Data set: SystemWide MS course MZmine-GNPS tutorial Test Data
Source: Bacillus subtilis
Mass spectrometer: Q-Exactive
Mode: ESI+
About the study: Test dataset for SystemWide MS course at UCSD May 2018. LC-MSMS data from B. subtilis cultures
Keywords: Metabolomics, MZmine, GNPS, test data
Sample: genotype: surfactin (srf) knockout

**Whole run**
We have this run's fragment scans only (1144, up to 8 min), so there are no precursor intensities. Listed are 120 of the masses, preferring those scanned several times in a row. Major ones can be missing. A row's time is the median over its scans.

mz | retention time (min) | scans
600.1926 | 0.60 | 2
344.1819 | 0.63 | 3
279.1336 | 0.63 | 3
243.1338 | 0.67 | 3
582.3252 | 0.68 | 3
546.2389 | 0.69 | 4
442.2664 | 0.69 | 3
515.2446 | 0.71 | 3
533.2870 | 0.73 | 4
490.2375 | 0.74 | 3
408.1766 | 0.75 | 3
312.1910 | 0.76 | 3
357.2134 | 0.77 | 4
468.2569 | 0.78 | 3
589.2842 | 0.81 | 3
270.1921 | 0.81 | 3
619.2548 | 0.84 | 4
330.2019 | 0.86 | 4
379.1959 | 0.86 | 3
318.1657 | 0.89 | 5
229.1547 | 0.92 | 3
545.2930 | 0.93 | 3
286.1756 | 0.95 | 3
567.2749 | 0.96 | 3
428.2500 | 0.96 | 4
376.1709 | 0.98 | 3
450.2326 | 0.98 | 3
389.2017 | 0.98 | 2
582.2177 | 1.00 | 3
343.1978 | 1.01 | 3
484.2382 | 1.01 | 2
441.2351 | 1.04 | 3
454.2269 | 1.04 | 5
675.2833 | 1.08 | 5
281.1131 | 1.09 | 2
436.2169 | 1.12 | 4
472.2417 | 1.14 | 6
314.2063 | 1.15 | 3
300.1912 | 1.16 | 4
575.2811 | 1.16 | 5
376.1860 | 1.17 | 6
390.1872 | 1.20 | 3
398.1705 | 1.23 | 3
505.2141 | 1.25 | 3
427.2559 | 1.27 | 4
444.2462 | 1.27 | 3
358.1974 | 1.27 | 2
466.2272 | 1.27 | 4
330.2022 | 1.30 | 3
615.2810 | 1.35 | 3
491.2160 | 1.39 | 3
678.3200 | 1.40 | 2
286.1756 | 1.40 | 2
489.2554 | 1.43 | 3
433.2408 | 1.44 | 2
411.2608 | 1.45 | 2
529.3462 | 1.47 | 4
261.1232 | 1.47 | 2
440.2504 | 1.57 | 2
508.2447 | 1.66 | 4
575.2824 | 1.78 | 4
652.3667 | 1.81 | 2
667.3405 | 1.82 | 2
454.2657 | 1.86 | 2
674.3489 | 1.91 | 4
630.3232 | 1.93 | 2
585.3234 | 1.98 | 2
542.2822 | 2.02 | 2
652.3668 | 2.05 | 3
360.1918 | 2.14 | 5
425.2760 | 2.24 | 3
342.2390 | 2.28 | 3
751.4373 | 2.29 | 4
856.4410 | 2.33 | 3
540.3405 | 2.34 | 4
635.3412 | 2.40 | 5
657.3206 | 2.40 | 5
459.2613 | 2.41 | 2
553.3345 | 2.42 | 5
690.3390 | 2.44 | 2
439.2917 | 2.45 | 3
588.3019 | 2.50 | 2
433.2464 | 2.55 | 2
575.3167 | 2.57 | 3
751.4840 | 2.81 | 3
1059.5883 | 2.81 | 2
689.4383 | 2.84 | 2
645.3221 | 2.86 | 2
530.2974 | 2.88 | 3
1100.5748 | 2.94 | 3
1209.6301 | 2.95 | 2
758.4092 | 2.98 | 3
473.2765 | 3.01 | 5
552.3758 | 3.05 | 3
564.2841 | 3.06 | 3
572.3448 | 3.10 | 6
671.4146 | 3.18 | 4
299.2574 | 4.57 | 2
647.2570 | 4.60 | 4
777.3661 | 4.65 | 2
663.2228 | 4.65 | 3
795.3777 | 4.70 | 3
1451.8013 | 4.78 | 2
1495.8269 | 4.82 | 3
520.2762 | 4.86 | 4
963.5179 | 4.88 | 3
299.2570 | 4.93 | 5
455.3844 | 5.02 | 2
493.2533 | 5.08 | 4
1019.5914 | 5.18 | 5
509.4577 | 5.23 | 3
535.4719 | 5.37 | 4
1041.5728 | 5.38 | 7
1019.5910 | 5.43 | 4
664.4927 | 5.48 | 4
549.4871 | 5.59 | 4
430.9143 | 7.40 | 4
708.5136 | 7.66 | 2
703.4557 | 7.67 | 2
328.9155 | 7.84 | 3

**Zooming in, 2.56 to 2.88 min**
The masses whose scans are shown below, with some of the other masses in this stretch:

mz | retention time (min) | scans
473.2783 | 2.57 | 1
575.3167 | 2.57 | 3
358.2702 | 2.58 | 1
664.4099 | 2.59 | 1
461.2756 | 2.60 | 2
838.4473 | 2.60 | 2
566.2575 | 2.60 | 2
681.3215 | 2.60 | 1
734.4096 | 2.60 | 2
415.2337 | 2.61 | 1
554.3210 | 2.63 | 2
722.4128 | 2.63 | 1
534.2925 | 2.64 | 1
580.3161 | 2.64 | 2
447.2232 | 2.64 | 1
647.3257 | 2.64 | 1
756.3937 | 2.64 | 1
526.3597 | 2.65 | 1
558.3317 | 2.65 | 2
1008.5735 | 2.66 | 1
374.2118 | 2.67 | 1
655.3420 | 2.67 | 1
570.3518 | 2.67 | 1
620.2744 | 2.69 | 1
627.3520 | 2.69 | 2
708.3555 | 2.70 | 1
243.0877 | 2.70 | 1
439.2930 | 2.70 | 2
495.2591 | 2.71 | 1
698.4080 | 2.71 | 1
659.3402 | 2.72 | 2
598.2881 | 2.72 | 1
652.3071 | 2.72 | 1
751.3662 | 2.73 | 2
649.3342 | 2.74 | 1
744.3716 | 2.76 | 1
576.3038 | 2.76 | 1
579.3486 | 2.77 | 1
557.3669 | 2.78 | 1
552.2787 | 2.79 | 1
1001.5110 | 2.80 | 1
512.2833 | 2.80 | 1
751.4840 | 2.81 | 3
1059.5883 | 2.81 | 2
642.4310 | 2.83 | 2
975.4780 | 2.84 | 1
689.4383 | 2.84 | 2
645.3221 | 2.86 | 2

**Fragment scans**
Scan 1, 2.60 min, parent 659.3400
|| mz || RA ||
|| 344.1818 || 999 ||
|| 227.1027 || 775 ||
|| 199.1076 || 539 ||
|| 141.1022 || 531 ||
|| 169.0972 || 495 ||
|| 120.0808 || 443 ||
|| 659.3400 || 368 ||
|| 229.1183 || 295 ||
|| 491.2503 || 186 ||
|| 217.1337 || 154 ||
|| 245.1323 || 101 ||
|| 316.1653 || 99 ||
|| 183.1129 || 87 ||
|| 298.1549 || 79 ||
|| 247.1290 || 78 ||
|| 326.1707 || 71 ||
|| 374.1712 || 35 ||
Ion C32H47N6O9+, likely [M+H]+ of C32H46N6O9; structure open. Likely class: Carboxylic acids and derivatives.
Peaks:
659.3400 precursor
491.2503 C24H35N4O7+
344.1818 C15H26N3O6+
326.1707 C15H24N3O5+
316.1653 C17H22N3O3+
298.1549 C17H20N3O2+
247.1290 C10H19N2O5+
245.1323 C19H17+
229.1183 C10H17N2O4+
227.1027 C10H15N2O4+
217.1337 C13H17N2O+
199.1076 C9H15N2O3+
183.1129 C9H15N2O2+
169.0972 C8H13N2O2+
141.1022 C7H13N2O+
120.0808 C8H10N+
Possible structures for C32H46N6O9 [M+H]+ (probability):
CC(N)C(=O)N1CCCC1C(=O)NC(Cc1ccccc1)C(=O)N1CCCC1C(=O)NC(CCC(=O)O)C(=O)NC(C(=O)O)C(C)C (in silico): 0.23
not listed: 0.77

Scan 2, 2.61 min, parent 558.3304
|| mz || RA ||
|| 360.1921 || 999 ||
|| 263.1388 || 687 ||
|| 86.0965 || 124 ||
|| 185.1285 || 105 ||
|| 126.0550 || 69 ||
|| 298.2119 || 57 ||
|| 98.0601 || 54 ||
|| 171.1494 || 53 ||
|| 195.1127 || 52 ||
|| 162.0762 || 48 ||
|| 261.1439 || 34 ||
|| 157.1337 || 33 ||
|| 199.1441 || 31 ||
[M+H]+ of C29H43N5O6; a weak lead is CC(C)C(N)C(=O)NC(C(=O)N1CCCC1C(=O)N1CCCC1C(=O)NC(Cc1ccccc1)C(=O)O)C(C)C or something close to it. Likely class: Polypeptides.
Peaks:
360.1921 C19H26N3O4+
298.2119 C15H28N3O3+
263.1388 C14H19N2O3+
195.1127 C10H15N2O2+
185.1285 C9H17N2O2+
171.1494 C9H19N2O+
162.0762 C6H12NO4+
126.0550 C6H8NO2+
98.0601 C5H8NO+
86.0965 C5H12N+

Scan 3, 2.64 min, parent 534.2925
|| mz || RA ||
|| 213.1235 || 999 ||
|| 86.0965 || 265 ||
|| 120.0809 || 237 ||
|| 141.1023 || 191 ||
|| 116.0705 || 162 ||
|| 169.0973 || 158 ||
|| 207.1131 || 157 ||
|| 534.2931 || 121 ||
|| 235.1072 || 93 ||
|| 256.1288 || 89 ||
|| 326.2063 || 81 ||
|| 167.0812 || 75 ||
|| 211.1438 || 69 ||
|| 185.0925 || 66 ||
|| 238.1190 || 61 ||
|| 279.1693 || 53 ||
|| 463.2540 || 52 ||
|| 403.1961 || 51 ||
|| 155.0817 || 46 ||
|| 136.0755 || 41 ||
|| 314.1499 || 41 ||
Ion C26H40N5O7+, likely [M+H]+ of C26H39N5O7; structure open.
Peaks:
534.2931 precursor
463.2540 C23H35N4O6+ (C3H5NO lost)
403.1961 C20H27N4O5+
326.2063 C16H28N3O4+
314.1499 C17H20N3O3+
256.1288 C11H18N3O4+
238.1190 C11H16N3O3+
235.1072 C12H15N2O3+
213.1235 C10H17N2O3+
211.1438 C11H19N2O2+
207.1131 C11H15N2O2+
185.0925 C8H13N2O3+
169.0973 C8H13N2O2+
167.0812 C8H11N2O2+
155.0817 C7H11N2O2+
141.1023 C7H13N2O+
136.0755 C8H10NO+
120.0809 C8H10N+
116.0705 C5H10NO2+
86.0965 C5H12N+

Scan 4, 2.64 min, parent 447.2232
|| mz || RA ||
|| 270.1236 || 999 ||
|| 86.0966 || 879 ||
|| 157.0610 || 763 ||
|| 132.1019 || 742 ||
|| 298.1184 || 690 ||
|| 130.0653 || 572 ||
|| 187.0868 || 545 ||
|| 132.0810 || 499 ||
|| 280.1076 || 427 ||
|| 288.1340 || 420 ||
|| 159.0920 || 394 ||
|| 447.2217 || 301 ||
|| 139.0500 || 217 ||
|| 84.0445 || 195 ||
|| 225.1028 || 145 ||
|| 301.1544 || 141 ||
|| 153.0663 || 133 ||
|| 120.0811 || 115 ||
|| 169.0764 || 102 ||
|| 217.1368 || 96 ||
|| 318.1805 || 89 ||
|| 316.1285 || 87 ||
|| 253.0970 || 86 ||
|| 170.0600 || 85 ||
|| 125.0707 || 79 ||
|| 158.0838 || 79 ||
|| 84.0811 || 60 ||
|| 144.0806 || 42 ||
[M+H]+ of C22H30N4O6; a weak lead is CCC(C)C(NC(=O)C(Cc1c[nH]c2ccccc12)NC(=O)C(N)CCC(=O)O)C(=O)O or something close to it.
Peaks:
447.2217 precursor
318.1805 C17H24N3O3+
316.1285 C16H18N3O4+
301.1544 C17H21N2O3+
298.1184 C16H16N3O3+
288.1340 C15H18N3O3+
270.1236 C15H16N3O2+
253.0970 C15H13N2O2+
225.1028 C14H13N2O+
187.0868 C11H11N2O+
170.0600 C11H8NO+
169.0764 C11H9N2+
159.0920 C10H11N2+
157.0610 C6H9N2O3+
153.0663 C7H9N2O2+
144.0806 C10H10N+
139.0500 C6H7N2O2+
132.1019 C6H14NO2+
132.0810 C9H10N+
130.0653 C9H8N+
125.0707 C6H9N2O+
120.0811 C8H10N+
86.0966 C5H12N+
84.0811 C5H10N+
84.0445 C4H6NO+

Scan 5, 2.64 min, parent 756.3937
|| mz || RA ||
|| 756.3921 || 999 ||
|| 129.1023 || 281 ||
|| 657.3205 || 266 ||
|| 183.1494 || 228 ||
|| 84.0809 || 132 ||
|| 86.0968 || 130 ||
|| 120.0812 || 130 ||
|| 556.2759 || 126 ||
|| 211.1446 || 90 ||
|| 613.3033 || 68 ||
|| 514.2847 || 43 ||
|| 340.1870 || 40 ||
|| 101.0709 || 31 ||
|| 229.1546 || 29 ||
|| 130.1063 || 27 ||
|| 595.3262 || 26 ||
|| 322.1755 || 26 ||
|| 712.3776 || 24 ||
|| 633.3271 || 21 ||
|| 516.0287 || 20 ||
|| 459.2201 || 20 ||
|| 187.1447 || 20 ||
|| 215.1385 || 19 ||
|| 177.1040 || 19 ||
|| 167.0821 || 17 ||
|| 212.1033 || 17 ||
Small ions: 129.1023 C6H13N2O+, 120.0812 C8H10N+, 101.0709 C4H9N2O+, 86.0968 C5H12N+, 84.0809 C5H10N+. Often a marker: 120.0812 (phenylalanine immonium), 86.0968 (leucine or isoleucine immonium), 84.0809 (lysine or pipecolate immonium); isomers are possible.

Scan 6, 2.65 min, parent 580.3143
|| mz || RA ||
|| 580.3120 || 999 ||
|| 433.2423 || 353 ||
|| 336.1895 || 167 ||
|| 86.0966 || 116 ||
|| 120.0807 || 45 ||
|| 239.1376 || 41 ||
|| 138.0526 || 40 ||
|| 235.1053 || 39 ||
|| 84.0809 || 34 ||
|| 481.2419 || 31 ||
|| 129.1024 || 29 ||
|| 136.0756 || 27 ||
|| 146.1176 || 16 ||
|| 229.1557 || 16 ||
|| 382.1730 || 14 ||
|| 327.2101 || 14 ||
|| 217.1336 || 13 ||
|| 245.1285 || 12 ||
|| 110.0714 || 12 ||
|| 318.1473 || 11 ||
Small ions: 136.0756 C8H10NO+, 129.1024 C6H13N2O+, 120.0807 C8H10N+, 86.0966 C5H12N+, 84.0809 C5H10N+. Often a marker: 86.0966 (leucine or isoleucine immonium); isomers are possible.

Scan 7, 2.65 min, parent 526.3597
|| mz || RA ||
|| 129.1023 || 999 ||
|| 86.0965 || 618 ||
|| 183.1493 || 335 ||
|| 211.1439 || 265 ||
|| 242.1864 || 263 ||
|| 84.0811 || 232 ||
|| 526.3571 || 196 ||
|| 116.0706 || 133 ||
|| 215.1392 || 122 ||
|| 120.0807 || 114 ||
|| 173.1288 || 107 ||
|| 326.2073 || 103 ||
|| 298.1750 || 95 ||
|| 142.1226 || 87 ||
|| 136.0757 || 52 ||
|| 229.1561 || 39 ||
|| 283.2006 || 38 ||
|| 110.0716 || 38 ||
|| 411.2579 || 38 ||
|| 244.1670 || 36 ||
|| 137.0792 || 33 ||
Ion C26H48N5O6+, likely [M+H]+ of C26H47N5O6; structure open.
Peaks:
526.3571 precursor
326.2073 C16H28N3O4+
298.1750 C14H24N3O4+
242.1864 C12H24N3O2+
215.1392 C10H19N2O3+
211.1439 C11H19N2O2+
183.1493 C10H19N2O+
173.1288 C8H17N2O2+
142.1226 C8H16NO+
136.0757 C8H10NO+
129.1023 C6H13N2O+
120.0807 C8H10N+
116.0706 C5H10NO2+
86.0965 C5H12N+
84.0811 C5H10N+

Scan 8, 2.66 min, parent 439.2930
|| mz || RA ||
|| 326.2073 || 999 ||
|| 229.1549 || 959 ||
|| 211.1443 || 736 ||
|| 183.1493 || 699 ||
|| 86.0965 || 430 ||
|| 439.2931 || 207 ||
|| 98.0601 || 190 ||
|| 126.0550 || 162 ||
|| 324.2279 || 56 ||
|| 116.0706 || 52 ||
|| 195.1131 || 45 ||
Ion C22H39N4O5+, likely [M+H]+ of C22H38N4O5; structure open. Likely class: Polypeptides.
Peaks:
439.2931 precursor
326.2073 C16H28N3O4+
324.2279 C17H30N3O3+
229.1549 C11H21N2O3+
211.1443 C11H19N2O2+
195.1131 C10H15N2O2+
183.1493 C10H19N2O+
126.0550 C6H8NO2+
116.0706 C5H10NO2+
98.0601 C5H8NO+
86.0965 C5H12N+
Possible structures for C22H38N4O5 [M+H]+ (probability):
CC(C)CC(N)C(=O)N1CCCC1C(=O)N1CCCC1C(=O)NC(CC(C)C)C(=O)O: 0.09
CCC(C)C(N)C(=O)N1CCCC1C(=O)N1CCCC1C(=O)NC(CC(C)C)C(=O)O (in silico): 0.07
CCC(C)C(NC(=O)C1CCCN1C(=O)C1CCCN1C(=O)C(N)CC(C)C)C(=O)O (in silico): 0.04
CCC(C)C(N)C(=O)N1CCCC1C(=O)N1CCCC1C(=O)NC(C(=O)O)C(C)CC (in silico): 0.04
not listed: 0.76

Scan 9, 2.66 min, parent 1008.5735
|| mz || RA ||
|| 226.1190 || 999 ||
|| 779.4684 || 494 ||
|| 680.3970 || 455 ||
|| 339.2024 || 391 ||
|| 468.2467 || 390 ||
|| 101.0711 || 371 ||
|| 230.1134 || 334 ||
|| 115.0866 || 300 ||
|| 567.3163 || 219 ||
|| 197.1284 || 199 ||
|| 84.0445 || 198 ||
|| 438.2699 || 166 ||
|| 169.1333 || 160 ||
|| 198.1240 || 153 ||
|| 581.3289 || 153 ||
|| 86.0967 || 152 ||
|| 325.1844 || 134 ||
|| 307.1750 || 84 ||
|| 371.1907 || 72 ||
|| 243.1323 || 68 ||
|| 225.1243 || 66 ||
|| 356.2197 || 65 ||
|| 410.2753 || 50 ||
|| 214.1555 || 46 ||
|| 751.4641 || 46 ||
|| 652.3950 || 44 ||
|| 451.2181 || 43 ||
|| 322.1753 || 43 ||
[M+H]+ of C46H77N11O14; a weak lead is CCC(C)C(NC(=O)C(CCC(=O)O)NC(=O)C(CC(C)C)NC(=O)C(CCC(N)=O)NC(=O)C1CCCN1C(=O)C(N)C(C)C)C(=O)NC(C(=O)N1CCCC1C(=O)NC(CC(N)=O)C(=O)O)C(C)C or something close to it.
Peaks:
322.1753 C16H24N3O4+
230.1134 C9H16N3O4+
226.1190 C10H16N3O3+
225.1243 C11H17N2O3+
214.1555 C10H20N3O2+
198.1240 C9H16N3O2+
197.1284 C10H17N2O2+
169.1333 C9H17N2O+
115.0866 C5H11N2O+
101.0711 C4H9N2O+
86.0967 C5H12N+
84.0445 C4H6NO+
Possible structures for C46H77N11O14 [M+H]+ (probability):
CCC(C)C(NC(=O)C(CCC(=O)O)NC(=O)C(CC(C)C)NC(=O)C(CCC(N)=O)NC(=O)C1CCCN1C(=O)C(N)C(C)C)C(=O)NC(C(=O)N1CCCC1C(=O)NC(CC(N)=O)C(=O)O)C(C)C: 0.24
not listed: 0.76

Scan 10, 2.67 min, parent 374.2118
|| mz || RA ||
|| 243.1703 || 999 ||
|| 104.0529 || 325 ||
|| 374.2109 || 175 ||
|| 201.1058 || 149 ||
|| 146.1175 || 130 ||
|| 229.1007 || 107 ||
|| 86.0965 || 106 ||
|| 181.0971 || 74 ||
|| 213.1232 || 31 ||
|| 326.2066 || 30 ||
Ion C17H32N3O4S+, likely [M+H]+ of C17H31N3O4S; structure open. Likely class: Carboxylic acids and derivatives.
Peaks:
374.2109 precursor
243.1703 C12H23N2O3+
229.1007 C10H17N2O2S+
201.1058 C9H17N2OS+
181.0971 C9H13N2O2+
146.1175 C7H16NO2+
104.0529 C4H10NS+
86.0965 C5H12N+
Possible structures for C17H31N3O4S [M+H]+ (probability):
CCC(C)C(NC(=O)C1CCCN1C(=O)C(N)CCSC)C(=O)OC (in silico): 0.05
COC(=O)C(CC(C)C)NC(=O)C1CCCN1C(=O)C(N)CCSC (in silico): 0.05
not listed: 0.90

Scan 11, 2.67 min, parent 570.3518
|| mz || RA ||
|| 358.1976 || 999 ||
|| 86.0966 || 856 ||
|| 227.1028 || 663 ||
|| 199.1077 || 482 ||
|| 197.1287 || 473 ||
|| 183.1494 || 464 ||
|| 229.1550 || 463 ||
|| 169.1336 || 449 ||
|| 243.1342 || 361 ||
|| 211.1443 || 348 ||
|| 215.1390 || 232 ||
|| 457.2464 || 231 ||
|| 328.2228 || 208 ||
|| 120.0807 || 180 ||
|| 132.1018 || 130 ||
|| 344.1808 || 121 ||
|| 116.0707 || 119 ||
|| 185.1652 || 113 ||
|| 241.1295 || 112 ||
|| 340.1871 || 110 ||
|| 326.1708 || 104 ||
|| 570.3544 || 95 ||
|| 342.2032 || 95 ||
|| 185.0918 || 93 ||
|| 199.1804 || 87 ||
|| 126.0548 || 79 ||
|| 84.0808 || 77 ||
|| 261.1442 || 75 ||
Tentative composition C27H48N5O8+.
Peaks:
570.3544 precursor
358.1976 C16H28N3O6+
344.1808 C15H26N3O6+
342.2032 C16H28N3O5+
340.1871 C16H26N3O5+
328.2228 C16H30N3O4+
326.1708 C15H24N3O5+
261.1442 C11H21N2O5+
243.1342 C11H19N2O4+
241.1295 C10H17N4O3+
229.1550 C11H21N2O3+
227.1028 C10H15N2O4+
215.1390 C10H19N2O3+
211.1443 C11H19N2O2+
199.1804 C11H23N2O+
199.1077 C9H15N2O3+
197.1287 C10H17N2O2+
185.1652 C10H21N2O+
185.0918 C8H13N2O3+
183.1494 C10H19N2O+
169.1336 C9H17N2O+
132.1018 C6H14NO2+
126.0548 C6H8NO2+
120.0807 C8H10N+
116.0707 C5H10NO2+
86.0966 C5H12N+
84.0808 C5H10N+

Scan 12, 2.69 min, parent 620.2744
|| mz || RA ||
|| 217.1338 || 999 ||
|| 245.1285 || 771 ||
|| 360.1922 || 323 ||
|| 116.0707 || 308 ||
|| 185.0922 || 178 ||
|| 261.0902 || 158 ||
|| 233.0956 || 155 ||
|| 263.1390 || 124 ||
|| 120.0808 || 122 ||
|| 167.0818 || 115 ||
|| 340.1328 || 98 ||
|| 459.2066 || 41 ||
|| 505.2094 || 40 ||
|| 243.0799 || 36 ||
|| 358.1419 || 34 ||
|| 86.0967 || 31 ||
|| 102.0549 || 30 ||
Ion C29H42N5O8S+, likely [M+H]+ of C29H41N5O8S; structure open. Likely class: Polypeptides.
Peaks:
263.1390 C14H19N2O3+
245.1285 C14H17N2O2+
217.1338 C13H17N2O+
185.0922 C8H13N2O3+
167.0818 C8H11N2O2+
120.0808 C8H10N+
116.0707 C5H10NO2+
Possible structures for C29H41N5O8S [M+H]+ (probability):
CSCCC(NC(=O)C(N)CCC(=O)O)C(=O)N1CCCC1C(=O)NC(Cc1ccccc1)C(=O)N1CCCC1C(=O)O (in silico): 0.23
not listed: 0.77

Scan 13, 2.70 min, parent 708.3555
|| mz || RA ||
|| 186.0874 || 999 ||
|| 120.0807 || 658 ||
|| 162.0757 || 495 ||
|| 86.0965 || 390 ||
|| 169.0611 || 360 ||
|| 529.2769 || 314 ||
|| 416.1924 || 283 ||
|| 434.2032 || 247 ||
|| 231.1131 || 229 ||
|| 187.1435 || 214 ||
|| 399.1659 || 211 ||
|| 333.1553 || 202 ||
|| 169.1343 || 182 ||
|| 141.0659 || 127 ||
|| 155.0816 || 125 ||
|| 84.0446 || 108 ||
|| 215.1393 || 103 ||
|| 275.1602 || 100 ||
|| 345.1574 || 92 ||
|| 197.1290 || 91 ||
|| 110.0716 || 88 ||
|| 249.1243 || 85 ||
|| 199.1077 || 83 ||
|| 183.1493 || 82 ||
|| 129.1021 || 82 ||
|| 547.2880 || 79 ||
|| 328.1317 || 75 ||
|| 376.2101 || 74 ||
Small ions: 169.1343 C9H17N2O+, 169.0611 C7H9N2O3+, 155.0816 C7H11N2O2+, 141.0659 C6H9N2O2+, 129.1021 C6H13N2O+, 120.0807 C8H10N+, 86.0965 C5H12N+, 84.0446 C4H6NO+. Often a marker: 120.0807 (phenylalanine immonium), 86.0965 (leucine or isoleucine immonium); isomers are possible.

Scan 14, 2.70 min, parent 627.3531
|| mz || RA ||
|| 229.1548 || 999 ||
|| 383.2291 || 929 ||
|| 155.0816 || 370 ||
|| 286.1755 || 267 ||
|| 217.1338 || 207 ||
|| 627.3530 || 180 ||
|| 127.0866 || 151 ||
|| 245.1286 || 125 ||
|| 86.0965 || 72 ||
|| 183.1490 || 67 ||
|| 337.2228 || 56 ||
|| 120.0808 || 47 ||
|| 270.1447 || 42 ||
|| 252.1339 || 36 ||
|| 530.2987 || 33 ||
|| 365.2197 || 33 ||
[M+H]+ of C32H46N6O7; probably Isoleucine, L-prolyl-phenylalanyl-prolylglycyl-prolyl-, CCC(C)C(NC(=O)C1CCCN1C(=O)CNC(=O)C1CCCN1C(=O)C(Cc1ccccc1)NC(=O)C1CCCN1)C(=O)O or a near isomer. Likely class: Polypeptides.
Peaks:
627.3530 precursor
383.2291 C18H31N4O5+
286.1755 C13H24N3O4+
270.1447 C12H20N3O4+
245.1286 C14H17N2O2+
229.1548 C11H21N2O3+
217.1338 C13H17N2O+
183.1490 C10H19N2O+
155.0816 C7H11N2O2+
127.0866 C6H11N2O+
120.0808 C8H10N+
86.0965 C5H12N+

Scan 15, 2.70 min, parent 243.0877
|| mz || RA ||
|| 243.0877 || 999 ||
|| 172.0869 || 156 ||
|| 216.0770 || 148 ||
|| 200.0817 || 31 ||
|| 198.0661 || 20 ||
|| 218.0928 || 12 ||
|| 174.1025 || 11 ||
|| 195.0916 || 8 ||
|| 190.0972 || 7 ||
lumichrome, C12H10N4O2, [M+H]+, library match (level 2). SMILES Cc1cc2nc3nc(O)nc(O)c3nc2cc1C Isomers are not excluded.
Peaks:
243.0877 precursor
216.0770 C11H10N3O2+ (HCN lost)
200.0817 C11H10N3O+ (HNCO lost)
198.0661 C11H8N3O+ (CH3NO lost)
172.0869 C10H10N3+ (C2HNO2 lost)

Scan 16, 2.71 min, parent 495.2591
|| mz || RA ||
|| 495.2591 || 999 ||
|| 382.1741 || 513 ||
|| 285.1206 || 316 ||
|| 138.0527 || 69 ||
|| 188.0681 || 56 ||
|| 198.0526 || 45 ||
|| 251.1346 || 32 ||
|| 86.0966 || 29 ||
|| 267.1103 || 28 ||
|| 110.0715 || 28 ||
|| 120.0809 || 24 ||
Ion C25H36N4NaO5+, likely [M+Na]+ of C25H36N4O5; structure open. Likely class: Polypeptides.
Peaks:
495.2591 precursor
382.1741 C19H25N3NaO4+
267.1103 C14H16N2NaO2+
251.1346 C8H19N4O5+
198.0526 C10H9NNaO2+
188.0681 C9H11NNaO2+
138.0527 C5H9NNaO2+
120.0809 C8H10N+
110.0715 C5H8N3+
86.0966 C5H12N+
Possible structures for C25H36N4O5 [M+Na]+ (probability):
CCC(C)C(NC(=O)C1CCCN1C(=O)C(Cc1ccccc1)NC(=O)C1CCCN1)C(=O)O (in silico): 0.17
CC(C)CC(NC(=O)C1CCCN1C(=O)C(Cc1ccccc1)NC(=O)C1CCCN1)C(=O)O (in silico): 0.05
not listed: 0.78

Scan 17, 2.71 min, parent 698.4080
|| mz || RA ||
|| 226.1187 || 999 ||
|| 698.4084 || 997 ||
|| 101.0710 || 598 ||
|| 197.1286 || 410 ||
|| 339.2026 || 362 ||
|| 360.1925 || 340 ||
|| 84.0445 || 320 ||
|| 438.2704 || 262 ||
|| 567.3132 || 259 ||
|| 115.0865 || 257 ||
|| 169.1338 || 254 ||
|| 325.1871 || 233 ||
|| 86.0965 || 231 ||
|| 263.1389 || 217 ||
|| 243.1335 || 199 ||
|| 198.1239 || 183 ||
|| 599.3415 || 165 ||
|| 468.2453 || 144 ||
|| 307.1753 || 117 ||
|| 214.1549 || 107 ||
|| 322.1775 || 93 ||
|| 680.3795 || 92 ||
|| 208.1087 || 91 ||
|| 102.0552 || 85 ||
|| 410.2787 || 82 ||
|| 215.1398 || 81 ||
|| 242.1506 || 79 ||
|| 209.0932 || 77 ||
Ion C32H56N7O10+, likely [M+H]+ of C32H55N7O10; structure open. Likely class: Carboxylic acids and derivatives.
Peaks:
698.4084 precursor
599.3415 C27H47N6O9+ (C5H9NO lost)
567.3132 C26H43N6O8+
468.2453 C21H34N5O7+
263.1389 C14H19N2O3+
243.1335 C11H19N2O4+
242.1506 C11H20N3O3+
226.1187 C10H16N3O3+
215.1398 C10H19N2O3+
214.1549 C10H20N3O2+
208.1087 C10H14N3O2+
198.1239 C9H16N3O2+
197.1286 C10H17N2O2+
169.1338 C9H17N2O+
115.0865 C5H11N2O+
102.0552 C4H8NO2+
101.0710 C4H9N2O+
86.0965 C5H12N+
84.0445 C4H6NO+

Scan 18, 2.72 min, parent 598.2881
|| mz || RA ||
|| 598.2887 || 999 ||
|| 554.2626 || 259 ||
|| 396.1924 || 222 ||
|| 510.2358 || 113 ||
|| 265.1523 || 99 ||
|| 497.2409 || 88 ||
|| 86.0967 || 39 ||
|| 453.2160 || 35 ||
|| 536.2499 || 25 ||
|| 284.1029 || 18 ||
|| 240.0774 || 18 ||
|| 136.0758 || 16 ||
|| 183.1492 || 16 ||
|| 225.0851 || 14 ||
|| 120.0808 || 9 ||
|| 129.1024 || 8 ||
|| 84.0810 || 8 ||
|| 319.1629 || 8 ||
Tentative composition C25H45N5NaO8S+.
Peaks:
598.2887 precursor
536.2499 C23H39N5NaO6S+ (C2H6O2 lost)
510.2358 C21H37N5NaO6S+ (C4H8O2 lost)
265.1523 C12H22N2NaO3+
225.0851 C8H14N2NaO4+
183.1492 C10H19N2O+
136.0758 C8H10NO+
86.0967 C5H12N+

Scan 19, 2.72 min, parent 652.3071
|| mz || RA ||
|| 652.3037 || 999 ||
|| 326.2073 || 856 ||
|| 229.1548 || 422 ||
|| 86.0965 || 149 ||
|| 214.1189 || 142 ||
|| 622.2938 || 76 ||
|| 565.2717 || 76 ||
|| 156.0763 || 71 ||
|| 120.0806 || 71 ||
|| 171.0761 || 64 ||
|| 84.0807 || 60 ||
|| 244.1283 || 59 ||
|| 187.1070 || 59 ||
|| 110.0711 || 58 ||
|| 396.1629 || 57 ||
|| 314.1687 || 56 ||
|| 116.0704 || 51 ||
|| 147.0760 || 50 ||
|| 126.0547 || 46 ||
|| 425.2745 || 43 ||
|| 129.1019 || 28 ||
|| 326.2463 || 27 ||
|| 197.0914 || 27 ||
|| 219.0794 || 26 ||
Small ions: 171.0761 C7H11N2O3+, 156.0763 C6H10N3O2+, 147.0760 C5H11N2O3+, 120.0806 C8H10N+, 116.0704 C5H10NO2+, 110.0711 C5H8N3+, 86.0965 C5H12N+, 84.0807 C5H10N+. Often a marker: 86.0965 (leucine or isoleucine immonium); isomers are possible.

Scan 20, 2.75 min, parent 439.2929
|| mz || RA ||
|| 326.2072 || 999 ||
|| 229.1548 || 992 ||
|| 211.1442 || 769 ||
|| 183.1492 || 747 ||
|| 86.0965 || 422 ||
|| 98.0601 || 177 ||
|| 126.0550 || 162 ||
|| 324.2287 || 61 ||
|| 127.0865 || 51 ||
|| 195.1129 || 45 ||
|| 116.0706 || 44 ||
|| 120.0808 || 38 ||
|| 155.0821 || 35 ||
Ion C22H39N4O5+, likely [M+H]+ of C22H38N4O5; structure open.
Peaks:
326.2072 C16H28N3O4+
324.2287 C17H30N3O3+
229.1548 C11H21N2O3+
211.1442 C11H19N2O2+
195.1129 C10H15N2O2+
183.1492 C10H19N2O+
127.0865 C6H11N2O+
126.0550 C6H8NO2+
116.0706 C5H10NO2+
98.0601 C5H8NO+
86.0965 C5H12N+
Possible structures for C22H38N4O5 [M+H]+ (probability):
CC(C)CC(N)C(=O)N1CCCC1C(=O)N1CCCC1C(=O)NC(CC(C)C)C(=O)O: 0.12
CCC(C)C(NC(=O)C1CCCN1C(=O)C1CCCN1C(=O)C(N)CC(C)C)C(=O)O (in silico): 0.07
CCC(C)C(N)C(=O)N1CCCC1C(=O)N1CCCC1C(=O)NC(C(=O)O)C(C)CC (in silico): 0.04
not listed: 0.77

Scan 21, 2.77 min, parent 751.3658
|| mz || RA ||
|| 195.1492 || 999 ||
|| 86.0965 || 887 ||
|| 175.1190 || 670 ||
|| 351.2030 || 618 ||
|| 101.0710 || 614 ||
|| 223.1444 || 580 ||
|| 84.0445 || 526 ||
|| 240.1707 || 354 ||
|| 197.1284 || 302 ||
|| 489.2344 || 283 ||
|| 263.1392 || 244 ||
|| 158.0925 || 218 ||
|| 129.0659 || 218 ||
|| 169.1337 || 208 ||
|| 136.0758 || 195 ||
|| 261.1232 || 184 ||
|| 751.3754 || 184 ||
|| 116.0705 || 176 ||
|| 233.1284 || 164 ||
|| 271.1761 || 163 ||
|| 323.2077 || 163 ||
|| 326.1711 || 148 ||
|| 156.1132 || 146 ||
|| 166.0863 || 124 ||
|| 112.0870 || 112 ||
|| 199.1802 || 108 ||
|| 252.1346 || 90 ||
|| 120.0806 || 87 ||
[M+H]+ of C38H50N6O10; a weak lead is CC(C)C(NC(=O)C1CCCN1C(=O)C(N)Cc1ccc(O)cc1)C(=O)NC(CCC(=O)O)C(=O)N1CCCC1C(=O)NC(Cc1ccccc1)C(=O)O or something close to it. Likely class: Carboxylic acids and derivatives. This scan alone may not settle the call.
Peaks:
751.3754 precursor
489.2344 C24H33N4O7+
326.1711 C15H24N3O5+
271.1761 C12H23N4O3+
263.1392 C14H19N2O3+
261.1232 C14H17N2O3+
252.1346 C12H18N3O3+
240.1707 C12H22N3O2+
233.1284 C13H17N2O2+
223.1444 C12H19N2O2+
199.1802 C11H23N2O+
197.1284 C10H17N2O2+
195.1492 C11H19N2O+
175.1190 C6H15N4O2+
169.1337 C9H17N2O+
166.0863 C9H12NO2+
158.0925 C6H12N3O2+
156.1132 C7H14N3O+
136.0758 C8H10NO+
129.0659 C5H9N2O2+
120.0806 C8H10N+
116.0705 C5H10NO2+
112.0870 C5H10N3+
101.0710 C4H9N2O+
86.0965 C5H12N+
84.0445 C4H6NO+

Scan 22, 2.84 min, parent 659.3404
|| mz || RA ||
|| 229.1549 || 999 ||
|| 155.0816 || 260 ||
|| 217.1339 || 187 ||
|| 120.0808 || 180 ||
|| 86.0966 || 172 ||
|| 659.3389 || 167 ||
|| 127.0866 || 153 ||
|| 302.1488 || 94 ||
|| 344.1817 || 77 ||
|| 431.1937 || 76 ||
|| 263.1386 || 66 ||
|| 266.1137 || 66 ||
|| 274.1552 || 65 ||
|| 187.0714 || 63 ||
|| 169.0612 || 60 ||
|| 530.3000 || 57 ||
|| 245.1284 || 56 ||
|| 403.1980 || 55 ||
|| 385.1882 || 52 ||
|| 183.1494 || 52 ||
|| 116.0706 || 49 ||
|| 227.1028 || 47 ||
Ion C32H47N6O9+, likely [M+H]+ of C32H46N6O9; structure open.
Peaks:
659.3389 precursor
431.1937 C21H27N4O6+
385.1882 C20H25N4O4+
344.1817 C15H26N3O6+
274.1552 C15H20N3O2+
266.1137 C12H16N3O4+
263.1386 C14H19N2O3+
245.1284 C14H17N2O2+
229.1549 C11H21N2O3+
227.1028 C10H15N2O4+
217.1339 C13H17N2O+
187.0714 C7H11N2O4+
183.1494 C10H19N2O+
169.0612 C7H9N2O3+
155.0816 C7H11N2O2+
127.0866 C6H11N2O+
120.0808 C8H10N+
116.0706 C5H10NO2+
86.0966 C5H12N+

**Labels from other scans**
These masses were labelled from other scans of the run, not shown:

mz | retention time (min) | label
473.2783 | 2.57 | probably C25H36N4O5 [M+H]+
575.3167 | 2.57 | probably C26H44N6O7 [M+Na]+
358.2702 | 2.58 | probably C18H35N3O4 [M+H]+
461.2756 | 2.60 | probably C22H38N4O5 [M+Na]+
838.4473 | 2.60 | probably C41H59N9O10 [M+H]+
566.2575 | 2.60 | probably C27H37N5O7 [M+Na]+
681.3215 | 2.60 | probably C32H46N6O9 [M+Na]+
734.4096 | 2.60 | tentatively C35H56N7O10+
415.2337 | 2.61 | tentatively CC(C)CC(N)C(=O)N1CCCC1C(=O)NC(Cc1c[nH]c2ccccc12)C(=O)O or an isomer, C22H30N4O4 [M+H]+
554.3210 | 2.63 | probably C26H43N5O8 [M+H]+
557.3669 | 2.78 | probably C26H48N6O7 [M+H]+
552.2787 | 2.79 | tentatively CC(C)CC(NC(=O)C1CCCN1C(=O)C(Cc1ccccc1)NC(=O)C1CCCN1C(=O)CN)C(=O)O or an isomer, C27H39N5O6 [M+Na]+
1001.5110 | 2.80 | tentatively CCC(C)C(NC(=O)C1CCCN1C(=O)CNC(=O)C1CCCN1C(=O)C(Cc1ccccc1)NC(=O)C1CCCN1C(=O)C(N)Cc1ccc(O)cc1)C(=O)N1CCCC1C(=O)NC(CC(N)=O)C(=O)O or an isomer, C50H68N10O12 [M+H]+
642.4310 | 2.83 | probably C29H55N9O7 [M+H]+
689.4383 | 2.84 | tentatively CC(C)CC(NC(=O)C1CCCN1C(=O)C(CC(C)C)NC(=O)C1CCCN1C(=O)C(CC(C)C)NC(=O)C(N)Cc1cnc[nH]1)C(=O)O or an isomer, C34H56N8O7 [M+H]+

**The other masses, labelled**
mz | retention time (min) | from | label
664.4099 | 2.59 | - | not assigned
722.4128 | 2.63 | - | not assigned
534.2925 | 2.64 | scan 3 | probably C26H39N5O7 [M+H]+
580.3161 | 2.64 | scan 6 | not assigned
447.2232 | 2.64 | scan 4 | tentatively CCC(C)C(NC(=O)C(Cc1c[nH]c2ccccc12)NC(=O)C(N)CCC(=O)O)C(=O)O or an isomer, C22H30N4O6 [M+H]+
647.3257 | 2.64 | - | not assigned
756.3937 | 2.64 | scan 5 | not assigned
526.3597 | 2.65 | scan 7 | probably C26H47N5O6 [M+H]+
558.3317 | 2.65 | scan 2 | tentatively CC(C)C(N)C(=O)NC(C(=O)N1CCCC1C(=O)N1CCCC1C(=O)NC(Cc1ccccc1)C(=O)O)C(C)C or an isomer, C29H43N5O6 [M+H]+
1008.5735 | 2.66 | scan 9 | tentatively CCC(C)C(NC(=O)C(CCC(=O)O)NC(=O)C(CC(C)C)NC(=O)C(CCC(N)=O)NC(=O)C1CCCN1C(=O)C(N)C(C)C)C(=O)NC(C(=O)N1CCCC1C(=O)NC(CC(N)=O)C(=O)O)C(C)C or an isomer, C46H77N11O14 [M+H]+
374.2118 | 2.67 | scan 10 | probably C17H31N3O4S [M+H]+
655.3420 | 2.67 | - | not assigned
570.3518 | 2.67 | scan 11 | tentatively C27H48N5O8+
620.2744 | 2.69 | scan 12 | probably C29H41N5O8S [M+H]+
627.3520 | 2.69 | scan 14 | likely Isoleucine, L-prolyl-phenylalanyl-prolylglycyl-prolyl- or an isomer, C32H46N6O7 [M+H]+
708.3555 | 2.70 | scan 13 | not assigned
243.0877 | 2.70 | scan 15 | putatively lumichrome, C12H10N4O2 [M+H]+
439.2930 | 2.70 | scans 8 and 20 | probably C22H38N4O5 [M+H]+
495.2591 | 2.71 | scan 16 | probably C25H36N4O5 [M+Na]+
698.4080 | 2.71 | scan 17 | probably C32H55N7O10 [M+H]+
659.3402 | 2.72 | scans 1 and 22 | probably C32H46N6O9 [M+H]+
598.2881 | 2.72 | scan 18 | tentatively C25H45N5NaO8S+
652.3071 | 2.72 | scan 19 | not assigned
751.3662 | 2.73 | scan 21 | tentatively CC(C)C(NC(=O)C1CCCN1C(=O)C(N)Cc1ccc(O)cc1)C(=O)NC(CCC(=O)O)C(=O)N1CCCC1C(=O)NC(Cc1ccccc1)C(=O)O or an isomer, C38H50N6O10 [M+H]+
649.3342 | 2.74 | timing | probably [M+Na]+ of the molecule that gives 627.3520 (C32H46N6O7)
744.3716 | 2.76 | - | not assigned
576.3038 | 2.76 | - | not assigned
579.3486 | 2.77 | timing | probably [M+Na]+ of the molecule that gives 557.3669 (C26H48N6O7)
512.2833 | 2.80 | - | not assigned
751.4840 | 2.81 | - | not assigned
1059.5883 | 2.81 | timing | probably [2M+H]+ of the molecule that gives 552.2787 (C27H39N5O6)
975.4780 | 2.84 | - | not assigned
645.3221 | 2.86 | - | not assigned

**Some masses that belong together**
- At 2.69 min, 2 masses probably come from one molecule, likely Isoleucine, L-prolyl-phenylalanyl-prolylglycyl-prolyl- or an isomer (C32H46N6O7): 627.3520 [M+H]+ and 649.3342 [M+Na]+.
- At 2.78 min, 2 masses probably come from one molecule, C26H48N6O7: 557.3669 [M+H]+ and 579.3486 [M+Na]+.
- At 2.79 min, 2 masses probably come from one molecule, tentatively CC(C)CC(NC(=O)C1CCCN1C(=O)C(Cc1ccccc1)NC(=O)C1CCCN1C(=O)CN)C(=O)O or an isomer (C27H39N5O6): 552.2787 [M+Na]+ and 1059.5883 [2M+H]+.